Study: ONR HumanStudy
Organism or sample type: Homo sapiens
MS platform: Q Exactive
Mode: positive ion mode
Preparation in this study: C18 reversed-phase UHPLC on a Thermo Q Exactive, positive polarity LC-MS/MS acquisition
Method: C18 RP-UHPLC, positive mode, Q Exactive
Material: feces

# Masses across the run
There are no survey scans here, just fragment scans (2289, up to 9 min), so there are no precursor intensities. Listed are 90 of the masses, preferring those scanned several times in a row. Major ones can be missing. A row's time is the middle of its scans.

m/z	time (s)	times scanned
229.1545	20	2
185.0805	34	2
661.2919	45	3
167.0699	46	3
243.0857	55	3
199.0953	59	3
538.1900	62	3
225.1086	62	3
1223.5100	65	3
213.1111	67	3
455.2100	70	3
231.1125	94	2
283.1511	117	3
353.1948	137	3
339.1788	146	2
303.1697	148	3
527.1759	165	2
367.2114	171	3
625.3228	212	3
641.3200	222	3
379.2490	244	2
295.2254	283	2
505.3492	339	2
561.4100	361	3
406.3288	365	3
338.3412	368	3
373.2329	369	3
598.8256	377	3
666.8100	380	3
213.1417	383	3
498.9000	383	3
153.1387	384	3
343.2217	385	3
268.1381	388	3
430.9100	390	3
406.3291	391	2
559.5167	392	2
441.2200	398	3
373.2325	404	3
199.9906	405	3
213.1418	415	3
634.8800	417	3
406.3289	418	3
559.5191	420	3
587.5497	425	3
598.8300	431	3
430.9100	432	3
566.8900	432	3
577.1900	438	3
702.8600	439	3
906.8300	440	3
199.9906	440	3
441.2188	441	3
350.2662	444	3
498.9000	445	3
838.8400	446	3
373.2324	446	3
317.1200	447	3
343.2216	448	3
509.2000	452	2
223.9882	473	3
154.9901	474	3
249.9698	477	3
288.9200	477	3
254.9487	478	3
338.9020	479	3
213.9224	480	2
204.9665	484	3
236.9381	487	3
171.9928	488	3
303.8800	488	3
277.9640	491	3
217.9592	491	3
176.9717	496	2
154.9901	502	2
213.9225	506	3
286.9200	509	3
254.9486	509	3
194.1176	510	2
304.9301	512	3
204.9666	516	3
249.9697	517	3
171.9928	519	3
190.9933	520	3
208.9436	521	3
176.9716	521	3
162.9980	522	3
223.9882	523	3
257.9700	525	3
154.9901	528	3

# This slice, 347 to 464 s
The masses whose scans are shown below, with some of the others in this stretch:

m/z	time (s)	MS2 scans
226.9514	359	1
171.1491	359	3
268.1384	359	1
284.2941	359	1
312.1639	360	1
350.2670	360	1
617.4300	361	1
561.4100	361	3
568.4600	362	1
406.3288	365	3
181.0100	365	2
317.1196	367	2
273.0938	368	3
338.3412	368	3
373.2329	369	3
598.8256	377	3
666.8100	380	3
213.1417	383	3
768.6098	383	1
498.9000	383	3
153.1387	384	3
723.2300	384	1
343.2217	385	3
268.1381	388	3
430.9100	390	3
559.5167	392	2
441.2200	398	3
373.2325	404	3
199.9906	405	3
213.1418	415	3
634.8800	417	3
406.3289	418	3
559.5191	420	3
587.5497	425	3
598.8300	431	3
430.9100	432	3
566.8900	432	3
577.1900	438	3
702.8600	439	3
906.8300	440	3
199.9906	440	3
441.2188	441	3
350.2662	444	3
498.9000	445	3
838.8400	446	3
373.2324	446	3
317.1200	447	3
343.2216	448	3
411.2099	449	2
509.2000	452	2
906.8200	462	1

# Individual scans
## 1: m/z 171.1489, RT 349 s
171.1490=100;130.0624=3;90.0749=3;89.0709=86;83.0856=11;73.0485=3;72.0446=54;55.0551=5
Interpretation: Likely formula C9H18N2O ([M+H]+, ion C9H19N2O+). Estimated probability 0.90.
Peaks: 55.0551 = C4H7+; 72.0446 = C3H6NO+ (C6H13N lost); 83.0856 = C6H11+ (C3H8N2O lost); 89.0709 = C3H9N2O+ (C6H10 lost); 171.1490 = precursor
Structure candidates for C9H18N2O [M+H]+, most likely first: 3-Cyclohexyl-1,1-dimethylurea, CN(C)C(=O)NC1CCCCC1 0.28; none of these 0.72

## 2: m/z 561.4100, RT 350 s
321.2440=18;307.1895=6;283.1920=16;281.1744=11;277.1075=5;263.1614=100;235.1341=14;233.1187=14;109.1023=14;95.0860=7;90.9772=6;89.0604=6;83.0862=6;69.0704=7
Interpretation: Ion formula probably C32H58NaO6+. A better scan would help confirm this. Estimated probability 0.58.
Peaks: 69.0704 = C5H9+; 83.0862 = C6H11+; 95.0860 = C7H11+; 233.1187 = C14H17O3+; 235.1341 = C14H19O3+; 263.1614 = C14H24NaO3+; 281.1744 = C16H25O4+; 283.1920 = C16H27O4+; 321.2440 = C20H33O3+

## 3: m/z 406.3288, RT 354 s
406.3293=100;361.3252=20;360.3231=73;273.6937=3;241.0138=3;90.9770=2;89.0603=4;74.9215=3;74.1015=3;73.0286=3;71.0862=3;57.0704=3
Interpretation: Ion formula probably C25H44NO3+. A better scan would help confirm this.

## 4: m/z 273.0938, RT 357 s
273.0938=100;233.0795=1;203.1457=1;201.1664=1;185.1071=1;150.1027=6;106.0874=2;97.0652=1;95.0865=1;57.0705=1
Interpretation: Ion formula probably C10H18NaO7+. This ion alone may not settle the call.

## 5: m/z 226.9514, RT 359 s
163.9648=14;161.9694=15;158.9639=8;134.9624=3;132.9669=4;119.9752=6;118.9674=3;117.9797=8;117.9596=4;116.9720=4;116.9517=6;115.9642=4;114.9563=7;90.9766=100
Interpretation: Likely salt cluster ion. Estimated probability 0.80.

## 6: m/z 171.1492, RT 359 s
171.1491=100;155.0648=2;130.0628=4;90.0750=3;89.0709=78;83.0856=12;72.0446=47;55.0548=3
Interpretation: Likely formula C9H18N2O ([M+H]+, ion C9H19N2O+). Estimated probability 0.90.
Peaks: 72.0446 = C3H6NO+ (C6H13N lost); 83.0856 = C6H11+ (C3H8N2O lost); 89.0709 = C3H9N2O+ (C6H10 lost); 171.1491 = precursor
Structure candidates for C9H18N2O [M+H]+, most likely first: 3-Cyclohexyl-1,1-dimethylurea, CN(C)C(=O)NC1CCCCC1 0.28; none of these 0.72

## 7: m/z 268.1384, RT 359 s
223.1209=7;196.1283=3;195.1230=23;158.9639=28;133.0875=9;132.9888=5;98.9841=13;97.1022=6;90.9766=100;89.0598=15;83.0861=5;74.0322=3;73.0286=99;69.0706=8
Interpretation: Ion formula probably C10H22NO7+. A better scan would help confirm this.

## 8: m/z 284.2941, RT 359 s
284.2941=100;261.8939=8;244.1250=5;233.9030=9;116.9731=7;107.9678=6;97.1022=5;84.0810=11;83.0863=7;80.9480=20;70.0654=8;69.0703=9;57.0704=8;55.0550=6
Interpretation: Likely formula C18H37NO ([M+H]+, ion C18H38NO+).

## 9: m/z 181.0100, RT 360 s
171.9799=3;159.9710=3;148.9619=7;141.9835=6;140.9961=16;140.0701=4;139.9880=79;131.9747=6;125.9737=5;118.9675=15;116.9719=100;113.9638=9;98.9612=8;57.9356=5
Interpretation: Likely inorganic or metal-containing ion. A better scan would help confirm this. Estimated probability 0.50.

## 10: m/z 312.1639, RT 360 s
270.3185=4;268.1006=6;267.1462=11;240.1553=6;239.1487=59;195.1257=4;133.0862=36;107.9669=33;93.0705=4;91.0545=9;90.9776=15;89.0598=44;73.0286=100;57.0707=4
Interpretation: Likely formula C12H22O8 ([M+NH4]+, ion C12H26NO8+). Estimated probability 0.80.
Peaks: 73.0286 = C3H5O2+; 89.0598 = C4H9O2+; 91.0545 = C7H7+; 133.0862 = C6H13O3+; 239.1487 = C10H23O6+ (C2H3NO2 lost)
Structure candidates for C12H22O8 [M+NH4]+, most likely first: O=COCCOCCOCCOCCOCCOC=O (in silico) 0.16; O=C(O)CCOCCOCCOCCOCCC(=O)O 0.05; none of these 0.79

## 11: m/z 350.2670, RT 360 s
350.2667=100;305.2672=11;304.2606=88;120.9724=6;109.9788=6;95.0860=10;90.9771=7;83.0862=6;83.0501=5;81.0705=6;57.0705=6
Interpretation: Ion formula probably C21H36NO3+. A better scan would help confirm this.

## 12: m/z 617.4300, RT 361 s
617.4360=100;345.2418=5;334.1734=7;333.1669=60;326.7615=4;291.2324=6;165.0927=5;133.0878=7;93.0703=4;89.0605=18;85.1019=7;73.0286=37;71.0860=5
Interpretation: By mass alone: 93.0703 C7H9+, 89.0605 C4H9O2+, 85.1019 C6H13+, 73.0286 C3H5O2+, 71.0860 C5H11+. Often a marker: 89.0605 (polyethylene glycol unit); isomers are possible.

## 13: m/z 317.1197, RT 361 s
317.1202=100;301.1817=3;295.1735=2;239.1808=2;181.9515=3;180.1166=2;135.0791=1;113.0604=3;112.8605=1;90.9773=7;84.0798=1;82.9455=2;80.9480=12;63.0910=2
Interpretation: By mass alone: 113.0604 C6H9O2+, 84.0798 C5H10N+.

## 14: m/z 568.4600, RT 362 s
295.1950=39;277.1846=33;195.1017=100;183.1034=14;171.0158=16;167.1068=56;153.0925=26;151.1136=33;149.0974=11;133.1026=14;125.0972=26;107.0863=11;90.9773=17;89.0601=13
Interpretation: Likely formula C33H58O6 ([M+NH4]+, ion C33H62NO6+). A better scan would help confirm this. Estimated probability 0.84.
Peaks: 107.0863 = C8H11+; 167.1068 = C10H15O2+; 171.0158 = C6H5NO5+•; 183.1034 = C13H13N+•; 195.1017 = C11H15O3+

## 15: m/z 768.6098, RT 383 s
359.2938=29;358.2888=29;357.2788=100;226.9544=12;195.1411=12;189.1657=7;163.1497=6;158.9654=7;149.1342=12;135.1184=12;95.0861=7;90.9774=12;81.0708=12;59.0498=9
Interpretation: [M+NH4]+ of C48H78O6; a weak lead is CC(CCC(=O)O)C1CCC2C3CCC4CC(OC(=O)CCC(C)C5CCC6C7C(O)CC8CC(O)CCC8(C)C7CCC56C)CCC4(C)C3CCC12C or something close to it. Estimated probability 0.51. Class: Steroids and steroid derivatives.
Peaks: 59.0498 = C3H7O+; 81.0708 = C6H9+; 95.0861 = C7H11+; 357.2788 = C24H37O2+; 358.2888 = C24H38O2+•; 359.2938 = C24H39O2+
Structure candidates for C48H78O6 [M+NH4]+, most likely first: CC(CCC(=O)O)C1CCC2C3CCC4CC(OC(=O)CCC(C)C5CCC6C7C(O)CC8CC(O)CCC8(C)C7CCC56C)CCC4(C)C3CCC12C 0.06; CC(CCC(=O)O)C1CCC2C3CCC4CC(OC(=O)CCC(C)C5CCC6C7CC(O)C8CC(O)CCC8(C)C7CCC56C)CCC4(C)C3CCC12C 0.05; CC(CCC(=O)OC1CCC2(C)C(C1)CC(O)C1C2CCC2(C)C(C(C)CCC(=O)O)CCC12)C1CCC2C3C(O)CC4CCCCC4(C)C3CCC12C 0.04; none of these 0.85

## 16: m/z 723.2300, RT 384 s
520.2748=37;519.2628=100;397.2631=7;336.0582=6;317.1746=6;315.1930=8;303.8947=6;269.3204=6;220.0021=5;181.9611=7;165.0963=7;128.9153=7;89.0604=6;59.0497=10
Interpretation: By mass alone: 89.0604 C4H9O2+, 59.0497 C3H7O+.

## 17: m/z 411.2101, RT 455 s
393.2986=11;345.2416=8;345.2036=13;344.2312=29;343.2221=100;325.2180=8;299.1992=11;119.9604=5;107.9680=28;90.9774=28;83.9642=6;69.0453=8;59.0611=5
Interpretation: By mass alone: 69.0453 C3H5N2+, 59.0611 C2H7N2+.

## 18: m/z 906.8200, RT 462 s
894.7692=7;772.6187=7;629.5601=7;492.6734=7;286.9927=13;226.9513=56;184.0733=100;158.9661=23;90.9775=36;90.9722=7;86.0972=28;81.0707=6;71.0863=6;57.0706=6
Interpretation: By mass alone: 86.0972 C5H12N+, 81.0707 C6H9+, 71.0863 C5H11+, 57.0706 C4H9+.

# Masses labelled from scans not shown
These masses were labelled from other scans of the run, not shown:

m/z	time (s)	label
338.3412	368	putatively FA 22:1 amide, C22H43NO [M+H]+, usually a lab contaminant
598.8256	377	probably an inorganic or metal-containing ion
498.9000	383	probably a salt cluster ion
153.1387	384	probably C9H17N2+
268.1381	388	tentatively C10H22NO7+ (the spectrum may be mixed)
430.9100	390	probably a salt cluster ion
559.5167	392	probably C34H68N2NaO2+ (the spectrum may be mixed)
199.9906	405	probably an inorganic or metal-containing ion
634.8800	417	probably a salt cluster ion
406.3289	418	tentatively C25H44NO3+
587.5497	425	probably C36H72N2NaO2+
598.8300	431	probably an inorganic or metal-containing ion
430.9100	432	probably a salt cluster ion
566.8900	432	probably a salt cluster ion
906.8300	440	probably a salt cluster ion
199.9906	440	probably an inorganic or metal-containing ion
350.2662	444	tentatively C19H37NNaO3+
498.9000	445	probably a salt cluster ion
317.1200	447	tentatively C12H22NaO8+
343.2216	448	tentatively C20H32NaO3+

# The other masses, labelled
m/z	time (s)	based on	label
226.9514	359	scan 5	probably a salt cluster ion
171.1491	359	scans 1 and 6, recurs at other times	probably C9H18N2O [M+H]+ (perhaps background, or a peak's tail)
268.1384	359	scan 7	tentatively C10H22NO7+
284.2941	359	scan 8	probably C18H37NO [M+H]+
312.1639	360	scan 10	probably C12H22O8 [M+NH4]+
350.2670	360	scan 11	tentatively C21H36NO3+
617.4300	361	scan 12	not assigned
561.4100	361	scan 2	tentatively C32H58NaO6+
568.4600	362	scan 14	probably C33H58O6 [M+NH4]+
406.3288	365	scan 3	tentatively C25H44NO3+
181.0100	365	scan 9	probably an inorganic or metal-containing ion
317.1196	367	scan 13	not assigned
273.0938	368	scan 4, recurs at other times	tentatively C10H18NaO7+ (perhaps background, or a peak's tail)
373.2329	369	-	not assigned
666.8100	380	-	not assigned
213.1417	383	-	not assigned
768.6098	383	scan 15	tentatively CC(CCC(=O)O)C1CCC2C3CCC4CC(OC(=O)CCC(C)C5CCC6C7C(O)CC8CC(O)CCC8(C)C7CCC56C)CCC4(C)C3CCC12C or an isomer, C48H78O6 [M+NH4]+
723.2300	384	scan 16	not assigned
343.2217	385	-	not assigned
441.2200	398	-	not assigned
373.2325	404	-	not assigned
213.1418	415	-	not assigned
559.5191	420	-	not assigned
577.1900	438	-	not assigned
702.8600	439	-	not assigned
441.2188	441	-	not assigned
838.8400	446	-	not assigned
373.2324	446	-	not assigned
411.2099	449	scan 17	not assigned
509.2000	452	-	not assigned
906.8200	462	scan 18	not assigned